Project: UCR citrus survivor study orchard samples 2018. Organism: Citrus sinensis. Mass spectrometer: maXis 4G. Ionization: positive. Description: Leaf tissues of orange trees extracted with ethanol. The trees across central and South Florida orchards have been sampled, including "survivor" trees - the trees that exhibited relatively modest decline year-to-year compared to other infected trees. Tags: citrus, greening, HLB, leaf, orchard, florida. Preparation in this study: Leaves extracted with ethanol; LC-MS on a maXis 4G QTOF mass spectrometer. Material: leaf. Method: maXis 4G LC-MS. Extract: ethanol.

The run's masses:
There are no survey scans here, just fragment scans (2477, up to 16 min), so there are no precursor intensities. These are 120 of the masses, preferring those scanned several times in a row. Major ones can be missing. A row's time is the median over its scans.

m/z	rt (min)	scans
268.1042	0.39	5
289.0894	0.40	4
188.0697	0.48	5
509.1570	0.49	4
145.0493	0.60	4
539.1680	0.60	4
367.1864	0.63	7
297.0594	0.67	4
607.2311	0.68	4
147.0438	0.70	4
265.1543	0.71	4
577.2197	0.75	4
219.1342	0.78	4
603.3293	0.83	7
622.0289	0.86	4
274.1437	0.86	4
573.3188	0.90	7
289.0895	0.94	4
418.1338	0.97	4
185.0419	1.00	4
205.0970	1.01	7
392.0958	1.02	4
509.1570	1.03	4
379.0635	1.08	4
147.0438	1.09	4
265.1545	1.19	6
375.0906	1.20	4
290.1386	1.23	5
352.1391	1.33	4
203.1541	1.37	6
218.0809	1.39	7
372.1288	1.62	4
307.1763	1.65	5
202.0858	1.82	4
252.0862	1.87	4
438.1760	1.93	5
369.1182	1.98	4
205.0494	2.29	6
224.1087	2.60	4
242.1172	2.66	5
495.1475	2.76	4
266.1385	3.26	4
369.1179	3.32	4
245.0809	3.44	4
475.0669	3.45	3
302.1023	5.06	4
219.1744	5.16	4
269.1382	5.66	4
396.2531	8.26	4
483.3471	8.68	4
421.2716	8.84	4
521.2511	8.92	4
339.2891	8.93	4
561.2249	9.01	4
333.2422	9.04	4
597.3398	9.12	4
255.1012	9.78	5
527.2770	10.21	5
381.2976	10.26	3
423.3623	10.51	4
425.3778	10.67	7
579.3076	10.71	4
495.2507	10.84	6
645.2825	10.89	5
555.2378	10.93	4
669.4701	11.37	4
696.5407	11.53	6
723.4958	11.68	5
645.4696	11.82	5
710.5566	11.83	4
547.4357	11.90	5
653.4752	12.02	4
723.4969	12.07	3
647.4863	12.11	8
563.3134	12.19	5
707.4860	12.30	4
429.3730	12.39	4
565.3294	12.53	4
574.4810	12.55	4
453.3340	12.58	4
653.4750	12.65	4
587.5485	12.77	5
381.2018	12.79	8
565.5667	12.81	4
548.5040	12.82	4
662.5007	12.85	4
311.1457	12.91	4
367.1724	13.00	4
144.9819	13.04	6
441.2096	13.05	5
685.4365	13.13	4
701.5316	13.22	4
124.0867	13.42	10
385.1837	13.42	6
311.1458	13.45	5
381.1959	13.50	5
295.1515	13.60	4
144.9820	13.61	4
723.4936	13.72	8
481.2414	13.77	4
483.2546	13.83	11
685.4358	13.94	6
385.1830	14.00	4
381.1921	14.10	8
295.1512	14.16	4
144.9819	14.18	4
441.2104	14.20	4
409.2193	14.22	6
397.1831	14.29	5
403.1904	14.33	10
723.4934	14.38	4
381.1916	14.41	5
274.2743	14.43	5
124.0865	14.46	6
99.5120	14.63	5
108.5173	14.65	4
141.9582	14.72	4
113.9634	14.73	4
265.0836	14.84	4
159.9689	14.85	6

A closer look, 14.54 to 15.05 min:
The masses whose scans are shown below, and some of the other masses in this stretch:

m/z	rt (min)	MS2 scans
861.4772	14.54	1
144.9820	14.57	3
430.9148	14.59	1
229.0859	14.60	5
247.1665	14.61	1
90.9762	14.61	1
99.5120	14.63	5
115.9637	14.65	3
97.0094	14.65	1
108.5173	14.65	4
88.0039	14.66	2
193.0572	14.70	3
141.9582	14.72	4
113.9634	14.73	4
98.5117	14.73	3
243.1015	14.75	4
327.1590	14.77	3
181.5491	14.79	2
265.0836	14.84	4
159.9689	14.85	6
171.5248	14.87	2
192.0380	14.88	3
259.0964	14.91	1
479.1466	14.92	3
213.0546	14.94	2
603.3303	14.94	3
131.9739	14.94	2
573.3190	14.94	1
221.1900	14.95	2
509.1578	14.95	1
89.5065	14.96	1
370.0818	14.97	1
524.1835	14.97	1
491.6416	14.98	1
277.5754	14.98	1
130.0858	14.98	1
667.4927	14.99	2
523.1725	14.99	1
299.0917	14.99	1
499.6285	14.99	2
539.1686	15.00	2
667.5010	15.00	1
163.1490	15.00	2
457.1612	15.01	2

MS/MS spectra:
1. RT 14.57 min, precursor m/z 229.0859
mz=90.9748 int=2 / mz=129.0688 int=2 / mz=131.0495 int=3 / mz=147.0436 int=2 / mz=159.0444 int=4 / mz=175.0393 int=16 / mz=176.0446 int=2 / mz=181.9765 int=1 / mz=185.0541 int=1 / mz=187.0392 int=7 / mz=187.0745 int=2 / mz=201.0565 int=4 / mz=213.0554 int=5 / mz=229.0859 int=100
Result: C14H13O3+; most likely C14H12O3 as [M+H]+. No structure assigned.
Structure candidates for C14H12O3 [M+H]+, most likely first:
Seselin, CC1(C)C=Cc2c(ccc3ccc(=O)oc23)O1 0.19
Xanthyletin, CC1(C)C=Cc2cc3ccc(=O)oc3cc2O1 0.11
not listed 0.70
Peak formulas, by exact mass:
229.0859 = C14H13O3+ (precursor)
187.0745 = C12H11O2+ loss of C2H2O
187.0392 = C11H7O3+ loss of C3H6
175.0393 = C10H7O3+ loss of C4H6
159.0444 = C10H7O2+ loss of C4H6O
147.0436 = C9H7O2+ loss of C5H6O
131.0495 = C9H7O+ loss of C5H6O2
129.0688 = C10H9+

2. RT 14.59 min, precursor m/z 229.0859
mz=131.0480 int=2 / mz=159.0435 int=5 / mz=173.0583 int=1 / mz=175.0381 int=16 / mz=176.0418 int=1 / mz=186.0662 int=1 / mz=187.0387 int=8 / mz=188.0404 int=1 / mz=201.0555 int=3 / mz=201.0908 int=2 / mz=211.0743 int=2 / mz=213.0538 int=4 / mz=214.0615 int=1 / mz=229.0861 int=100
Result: The ion is C14H13O3+.
Peak formulas, by exact mass:
229.0861 = C14H13O3+ (precursor)
213.0538 = C13H9O3+ loss of CH4
211.0743 = C14H11O2+ loss of H2O
201.0908 = C13H13O2+ loss of CO
187.0387 = C11H7O3+ loss of C3H6
175.0381 = C10H7O3+ loss of C4H6
159.0435 = C10H7O2+ loss of C4H6O
131.0480 = C9H7O+ loss of C5H6O2

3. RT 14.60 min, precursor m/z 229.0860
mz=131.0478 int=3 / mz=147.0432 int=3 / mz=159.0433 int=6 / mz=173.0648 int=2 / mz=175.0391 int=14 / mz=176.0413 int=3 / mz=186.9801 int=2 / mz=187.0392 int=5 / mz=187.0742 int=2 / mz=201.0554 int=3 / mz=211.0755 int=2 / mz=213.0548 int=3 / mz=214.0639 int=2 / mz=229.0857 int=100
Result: C14H13O3+; most likely C14H12O3 as [M+H]+. No structure assigned.
Structure candidates for C14H12O3 [M+H]+, most likely first:
Seselin, CC1(C)C=Cc2c(ccc3ccc(=O)oc23)O1 0.19
Xanthyletin, CC1(C)C=Cc2cc3ccc(=O)oc3cc2O1 0.11
not listed 0.70
Peak formulas, by exact mass:
229.0857 = C14H13O3+ (precursor)
213.0548 = C13H9O3+ loss of CH4
211.0755 = C14H11O2+ loss of H2O
187.0742 = C12H11O2+ loss of C2H2O
187.0392 = C11H7O3+ loss of C3H6
175.0391 = C10H7O3+ loss of C4H6
159.0433 = C10H7O2+ loss of C4H6O
147.0432 = C9H7O2+ loss of C5H6O

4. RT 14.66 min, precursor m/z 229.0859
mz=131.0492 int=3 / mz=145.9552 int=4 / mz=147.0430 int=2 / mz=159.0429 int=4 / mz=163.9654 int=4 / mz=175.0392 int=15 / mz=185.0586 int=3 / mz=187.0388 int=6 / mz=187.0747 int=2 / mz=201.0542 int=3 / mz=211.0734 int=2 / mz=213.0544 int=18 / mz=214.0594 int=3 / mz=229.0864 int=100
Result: C14H13O3+; most likely C14H12O3 as [M+H]+. No structure assigned.
Structure candidates for C14H12O3 [M+H]+, most likely first:
Seselin, CC1(C)C=Cc2c(ccc3ccc(=O)oc23)O1 0.19
Xanthyletin, CC1(C)C=Cc2cc3ccc(=O)oc3cc2O1 0.11
not listed 0.70
Peak formulas, by exact mass:
229.0864 = C14H13O3+ (precursor)
213.0544 = C13H9O3+ loss of CH4
201.0542 = C12H9O3+ loss of C2H4
187.0747 = C12H11O2+ loss of C2H2O
187.0388 = C11H7O3+ loss of C3H6
185.0586 = C12H9O2+ loss of C2H4O
175.0392 = C10H7O3+ loss of C4H6
159.0429 = C10H7O2+ loss of C4H6O
147.0430 = C9H7O2+ loss of C5H6O
131.0492 = C9H7O+ loss of C5H6O2

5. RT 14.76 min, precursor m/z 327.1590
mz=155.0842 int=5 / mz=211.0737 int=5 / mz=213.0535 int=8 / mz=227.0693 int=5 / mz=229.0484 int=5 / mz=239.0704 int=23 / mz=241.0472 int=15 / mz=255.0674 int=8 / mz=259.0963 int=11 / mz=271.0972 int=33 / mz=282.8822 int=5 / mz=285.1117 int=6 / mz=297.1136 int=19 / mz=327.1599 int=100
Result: C20H23O4+; most likely C20H22O4 as [M+H]+. No structure assigned.
Structure candidates for C20H22O4 [M+H]+, most likely first:
Dentatin, C=CC(C)(C)c1c2c(c(OC)c3ccc(=O)oc13)C=CC(C)(C)O2 0.29
C=CC(C)(C)c1c(OC)c2c(c3ccc(=O)oc13)OC(C)(C)C=C2 0.17
not listed 0.54
Peak formulas, by exact mass:
327.1599 = C20H23O4+ (precursor)
285.1117 = C17H17O4+ loss of C3H6
271.0972 = C16H15O4+ loss of C4H8
259.0963 = C15H15O4+ loss of C5H8
239.0704 = C15H11O3+ loss of C5H12O
229.0484 = C13H9O4+ loss of C7H14
227.0693 = C14H11O3+
213.0535 = C13H9O3+
155.0842 = C12H11+

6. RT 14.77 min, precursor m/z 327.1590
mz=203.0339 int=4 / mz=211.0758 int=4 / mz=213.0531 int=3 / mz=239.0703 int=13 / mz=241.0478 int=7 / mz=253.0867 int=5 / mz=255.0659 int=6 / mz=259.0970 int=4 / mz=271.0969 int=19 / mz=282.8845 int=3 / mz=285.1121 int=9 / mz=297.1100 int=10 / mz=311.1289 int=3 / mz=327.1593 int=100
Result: The ion is C20H23O4+.
Peak formulas, by exact mass:
327.1593 = C20H23O4+ (precursor)
297.1100 = C18H17O4+ loss of C2H6
285.1121 = C17H17O4+ loss of C3H6
271.0969 = C16H15O4+ loss of C4H8
259.0970 = C15H15O4+ loss of C5H8
255.0659 = C15H11O4+ loss of C5H12
241.0478 = C14H9O4+ loss of C6H14
239.0703 = C15H11O3+ loss of C5H12O
213.0531 = C13H9O3+
211.0758 = C14H11O2+
203.0339 = C11H7O4+

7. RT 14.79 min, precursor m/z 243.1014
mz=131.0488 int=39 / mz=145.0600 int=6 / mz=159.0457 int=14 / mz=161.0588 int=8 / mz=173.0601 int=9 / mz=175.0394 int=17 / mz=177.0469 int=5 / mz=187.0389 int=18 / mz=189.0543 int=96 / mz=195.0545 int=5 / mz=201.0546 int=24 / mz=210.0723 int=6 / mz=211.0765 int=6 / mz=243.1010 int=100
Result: The ion is C15H15O3+. Likely class: Coumarins and derivatives.
Peak formulas, by exact mass:
243.1010 = C15H15O3+ (precursor)
201.0546 = C12H9O3+ loss of C3H6
189.0543 = C11H9O3+ loss of C4H6
187.0389 = C11H7O3+ loss of C4H8
175.0394 = C10H7O3+ loss of C5H8
173.0601 = C11H9O2+ loss of C4H6O
161.0588 = C10H9O2+ loss of C5H6O
131.0488 = C9H7O+

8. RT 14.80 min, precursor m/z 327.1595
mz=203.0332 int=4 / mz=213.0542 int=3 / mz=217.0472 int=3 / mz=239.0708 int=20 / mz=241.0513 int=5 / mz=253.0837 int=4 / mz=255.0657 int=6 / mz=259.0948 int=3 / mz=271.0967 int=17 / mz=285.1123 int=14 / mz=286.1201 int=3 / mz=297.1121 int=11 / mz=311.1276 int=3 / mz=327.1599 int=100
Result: C20H23O4+; most likely C20H22O4 as [M+H]+. No structure assigned.
Structure candidates for C20H22O4 [M+H]+, most likely first:
Dentatin, C=CC(C)(C)c1c2c(c(OC)c3ccc(=O)oc13)C=CC(C)(C)O2 0.29
C=CC(C)(C)c1c(OC)c2c(c3ccc(=O)oc13)OC(C)(C)C=C2 0.17
not listed 0.54
Peak formulas, by exact mass:
327.1599 = C20H23O4+ (precursor)
311.1276 = C19H19O4+ loss of CH4
297.1121 = C18H17O4+ loss of C2H6
286.1201 = C17H18O4+•
285.1123 = C17H17O4+ loss of C3H6
271.0967 = C16H15O4+ loss of C4H8
259.0948 = C15H15O4+ loss of C5H8
255.0657 = C15H11O4+ loss of C5H12
239.0708 = C15H11O3+ loss of C5H12O
213.0542 = C13H9O3+
203.0332 = C11H7O4+

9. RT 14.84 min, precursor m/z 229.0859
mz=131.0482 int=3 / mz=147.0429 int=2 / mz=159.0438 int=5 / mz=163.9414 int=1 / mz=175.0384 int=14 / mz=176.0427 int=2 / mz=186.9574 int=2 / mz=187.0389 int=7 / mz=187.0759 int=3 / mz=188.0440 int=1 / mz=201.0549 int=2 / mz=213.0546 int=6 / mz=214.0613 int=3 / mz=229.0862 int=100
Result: The ion is C14H13O3+. Likely class: Coumarins and derivatives.
Peak formulas, by exact mass:
229.0862 = C14H13O3+ (precursor)
214.0613 = C13H10O3+•
213.0546 = C13H9O3+ loss of CH4
201.0549 = C12H9O3+ loss of C2H4
187.0759 = C12H11O2+ loss of C2H2O
187.0389 = C11H7O3+ loss of C3H6
175.0384 = C10H7O3+ loss of C4H6
159.0438 = C10H7O2+ loss of C4H6O
147.0429 = C9H7O2+ loss of C5H6O
131.0482 = C9H7O+ loss of C5H6O2

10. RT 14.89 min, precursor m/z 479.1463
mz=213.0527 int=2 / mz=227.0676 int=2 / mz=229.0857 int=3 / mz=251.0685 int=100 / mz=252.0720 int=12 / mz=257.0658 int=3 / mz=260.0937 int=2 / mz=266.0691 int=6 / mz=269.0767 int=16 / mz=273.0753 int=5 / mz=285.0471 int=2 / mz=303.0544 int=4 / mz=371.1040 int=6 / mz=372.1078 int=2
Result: The ion is C28H24NaO6+.
Peak formulas, by exact mass:
273.0753 = C15H13O5+
269.0767 = C14H14NaO4+

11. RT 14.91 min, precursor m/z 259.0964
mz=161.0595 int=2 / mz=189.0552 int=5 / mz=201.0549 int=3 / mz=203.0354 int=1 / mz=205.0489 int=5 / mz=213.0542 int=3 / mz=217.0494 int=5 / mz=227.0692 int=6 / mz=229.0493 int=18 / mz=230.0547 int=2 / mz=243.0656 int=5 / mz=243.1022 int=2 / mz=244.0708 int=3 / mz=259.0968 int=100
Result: The ion is C15H15O4+. Likely class: Coumarins and derivatives.
Peak formulas, by exact mass:
259.0968 = C15H15O4+ (precursor)
243.0656 = C14H11O4+ loss of CH4
229.0493 = C13H9O4+ loss of C2H6
227.0692 = C14H11O3+ loss of CH4O
217.0494 = C12H9O4+ loss of C3H6
213.0542 = C13H9O3+ loss of C2H6O
205.0489 = C11H9O4+ loss of C4H6
201.0549 = C12H9O3+ loss of C3H6O
161.0595 = C10H9O2+ loss of C5H6O2

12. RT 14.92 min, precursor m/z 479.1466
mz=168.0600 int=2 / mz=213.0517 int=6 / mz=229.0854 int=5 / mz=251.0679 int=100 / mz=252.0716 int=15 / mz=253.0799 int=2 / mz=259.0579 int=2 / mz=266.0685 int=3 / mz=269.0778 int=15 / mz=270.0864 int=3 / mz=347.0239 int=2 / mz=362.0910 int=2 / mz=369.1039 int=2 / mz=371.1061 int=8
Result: The ion is C28H24NaO6+. Likely class: Coumarins and derivatives.
Peak formulas, by exact mass:
371.1061 = C27H15O2+
269.0778 = C14H14NaO4+
251.0679 = C14H12NaO3+
229.0854 = C14H13O3+
213.0517 = C11H10NaO3+

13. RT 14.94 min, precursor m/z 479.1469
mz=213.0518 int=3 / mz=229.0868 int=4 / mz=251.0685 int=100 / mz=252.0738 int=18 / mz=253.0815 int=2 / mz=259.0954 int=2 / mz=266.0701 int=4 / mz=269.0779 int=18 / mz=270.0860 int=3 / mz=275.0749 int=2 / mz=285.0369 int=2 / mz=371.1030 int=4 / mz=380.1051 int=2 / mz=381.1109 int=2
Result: The ion is C28H24NaO6+. Likely class: Coumarins and derivatives.
Peak formulas, by exact mass:
371.1030 = C25H16NaO2+
269.0779 = C14H14NaO4+

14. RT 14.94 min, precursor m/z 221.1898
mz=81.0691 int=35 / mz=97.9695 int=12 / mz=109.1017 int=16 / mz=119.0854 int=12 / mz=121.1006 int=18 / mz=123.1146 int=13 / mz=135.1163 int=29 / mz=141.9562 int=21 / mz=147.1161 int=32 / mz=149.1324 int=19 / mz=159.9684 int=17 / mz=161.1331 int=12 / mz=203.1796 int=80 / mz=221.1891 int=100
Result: The ion is C15H25O+.
Peak formulas, by exact mass:
221.1891 = C15H25O+ (precursor)
203.1796 = C15H23+ loss of H2O
161.1331 = C12H17+ loss of C3H8O
149.1324 = C11H17+ loss of C4H8O
147.1161 = C11H15+ loss of C4H10O
135.1163 = C10H15+ loss of C5H10O
121.1006 = C9H13+
119.0854 = C9H11+
109.1017 = C8H13+
81.0691 = C6H9+

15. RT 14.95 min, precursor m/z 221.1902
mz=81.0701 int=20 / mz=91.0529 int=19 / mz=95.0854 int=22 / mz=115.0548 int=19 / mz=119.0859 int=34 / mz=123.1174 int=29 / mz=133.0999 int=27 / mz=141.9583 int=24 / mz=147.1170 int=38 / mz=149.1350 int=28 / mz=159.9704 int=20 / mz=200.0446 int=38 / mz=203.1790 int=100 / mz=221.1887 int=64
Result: C15H25O+; most likely C15H24O as [M+H]+. No structure assigned. Likely class: Prenol lipids.
Peak formulas, by exact mass:
221.1887 = C15H25O+ (precursor)
203.1790 = C15H23+ loss of H2O
147.1170 = C11H15+ loss of C4H10O
133.0999 = C10H13+ loss of C5H12O
123.1174 = C9H15+ loss of C6H10O
119.0859 = C9H11+
95.0854 = C7H11+
81.0701 = C6H9+

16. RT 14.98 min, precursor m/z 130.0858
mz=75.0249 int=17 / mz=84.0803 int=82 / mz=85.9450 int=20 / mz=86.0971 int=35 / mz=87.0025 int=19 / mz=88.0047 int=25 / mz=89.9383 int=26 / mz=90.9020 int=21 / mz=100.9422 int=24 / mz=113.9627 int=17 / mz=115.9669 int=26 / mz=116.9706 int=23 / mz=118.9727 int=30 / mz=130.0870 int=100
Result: Ion formula probably C6H12NO2+.

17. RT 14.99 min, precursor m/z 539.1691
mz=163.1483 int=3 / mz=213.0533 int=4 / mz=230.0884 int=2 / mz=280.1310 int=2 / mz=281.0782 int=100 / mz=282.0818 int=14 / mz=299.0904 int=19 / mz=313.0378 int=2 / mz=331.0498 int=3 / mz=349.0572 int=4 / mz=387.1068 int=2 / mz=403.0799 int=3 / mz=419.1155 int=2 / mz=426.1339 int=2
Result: The ion is C30H28NaO8+.
Peak formulas, by exact mass:
299.0904 = C17H15O5+
281.0782 = C15H14NaO4+

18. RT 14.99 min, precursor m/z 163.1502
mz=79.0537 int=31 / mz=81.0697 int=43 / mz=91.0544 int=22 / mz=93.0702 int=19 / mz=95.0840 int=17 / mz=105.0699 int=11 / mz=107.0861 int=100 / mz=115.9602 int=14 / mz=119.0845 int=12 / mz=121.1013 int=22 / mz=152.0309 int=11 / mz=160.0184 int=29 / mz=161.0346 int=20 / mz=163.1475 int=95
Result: Low-mass fragments fit 121.1013 C9H13+, 93.0702 C7H9+, 91.0544 C7H7+. Formula: undetermined. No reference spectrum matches.

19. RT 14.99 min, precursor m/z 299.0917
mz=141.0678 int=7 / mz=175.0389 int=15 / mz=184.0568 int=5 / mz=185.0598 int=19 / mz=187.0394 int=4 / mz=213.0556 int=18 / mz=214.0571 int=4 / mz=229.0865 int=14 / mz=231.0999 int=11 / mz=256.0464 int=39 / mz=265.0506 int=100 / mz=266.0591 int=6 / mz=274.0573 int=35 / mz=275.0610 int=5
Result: Ion formula probably C17H15O5+. This scan alone may not settle the call.

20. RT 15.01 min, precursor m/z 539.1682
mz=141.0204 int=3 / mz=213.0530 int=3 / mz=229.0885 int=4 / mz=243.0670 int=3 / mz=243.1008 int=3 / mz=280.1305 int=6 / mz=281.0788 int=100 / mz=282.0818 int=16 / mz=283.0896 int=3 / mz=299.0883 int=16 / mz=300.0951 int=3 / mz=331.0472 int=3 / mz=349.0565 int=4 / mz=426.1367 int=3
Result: The ion is C30H28NaO8+.
Peak formulas, by exact mass:
299.0883 = C15H16NaO5+
281.0788 = C15H14NaO4+

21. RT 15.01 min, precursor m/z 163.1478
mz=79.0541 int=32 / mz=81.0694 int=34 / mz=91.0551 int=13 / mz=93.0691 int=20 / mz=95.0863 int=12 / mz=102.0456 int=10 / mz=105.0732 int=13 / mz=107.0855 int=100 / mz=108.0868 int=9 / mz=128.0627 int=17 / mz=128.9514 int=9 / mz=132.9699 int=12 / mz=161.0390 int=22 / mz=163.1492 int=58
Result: The ion is C12H19+.
Peak formulas, by exact mass:
163.1492 = C12H19+ (precursor)
107.0855 = C8H11+ loss of C4H8
95.0863 = C7H11+ loss of C5H8
93.0691 = C7H9+ loss of C5H10
81.0694 = C6H9+ loss of C6H10
79.0541 = C6H7+ loss of C6H12

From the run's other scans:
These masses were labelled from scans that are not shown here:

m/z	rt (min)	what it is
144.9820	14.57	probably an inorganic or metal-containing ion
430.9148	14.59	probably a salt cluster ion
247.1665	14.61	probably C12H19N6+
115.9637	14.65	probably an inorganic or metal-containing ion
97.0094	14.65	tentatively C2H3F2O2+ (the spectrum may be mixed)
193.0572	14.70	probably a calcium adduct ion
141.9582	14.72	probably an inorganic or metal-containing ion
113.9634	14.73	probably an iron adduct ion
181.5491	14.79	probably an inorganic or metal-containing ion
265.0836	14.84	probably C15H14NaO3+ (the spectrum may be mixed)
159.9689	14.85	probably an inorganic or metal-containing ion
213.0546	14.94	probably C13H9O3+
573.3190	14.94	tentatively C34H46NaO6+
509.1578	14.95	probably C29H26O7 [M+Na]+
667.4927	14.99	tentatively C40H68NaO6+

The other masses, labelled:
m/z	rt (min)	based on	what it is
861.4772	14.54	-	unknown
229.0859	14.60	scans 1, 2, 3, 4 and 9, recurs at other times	probably C14H12O3 [M+H]+ (perhaps background, or a peak's tail)
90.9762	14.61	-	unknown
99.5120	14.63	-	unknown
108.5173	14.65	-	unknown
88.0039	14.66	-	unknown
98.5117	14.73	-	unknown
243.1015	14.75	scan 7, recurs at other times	C15H15O3+ (perhaps background, or a peak's tail)
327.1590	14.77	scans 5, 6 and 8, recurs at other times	probably C20H22O4 [M+H]+ (perhaps background, or a peak's tail)
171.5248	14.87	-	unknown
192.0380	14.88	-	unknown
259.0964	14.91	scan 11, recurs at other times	C15H15O4+ (perhaps background, or a peak's tail)
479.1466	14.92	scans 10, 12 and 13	C28H24NaO6+
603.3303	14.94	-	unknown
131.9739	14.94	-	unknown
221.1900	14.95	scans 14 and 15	probably C15H24O [M+H]+
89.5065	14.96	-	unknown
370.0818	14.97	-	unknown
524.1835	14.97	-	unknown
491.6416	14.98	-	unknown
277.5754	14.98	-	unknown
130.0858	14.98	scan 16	tentatively C6H12NO2+
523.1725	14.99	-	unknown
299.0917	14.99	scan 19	tentatively C17H15O5+
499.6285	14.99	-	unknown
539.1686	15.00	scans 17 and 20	C30H28NaO8+
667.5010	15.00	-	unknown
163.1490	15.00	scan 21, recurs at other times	C12H19+ (perhaps background, or a peak's tail)
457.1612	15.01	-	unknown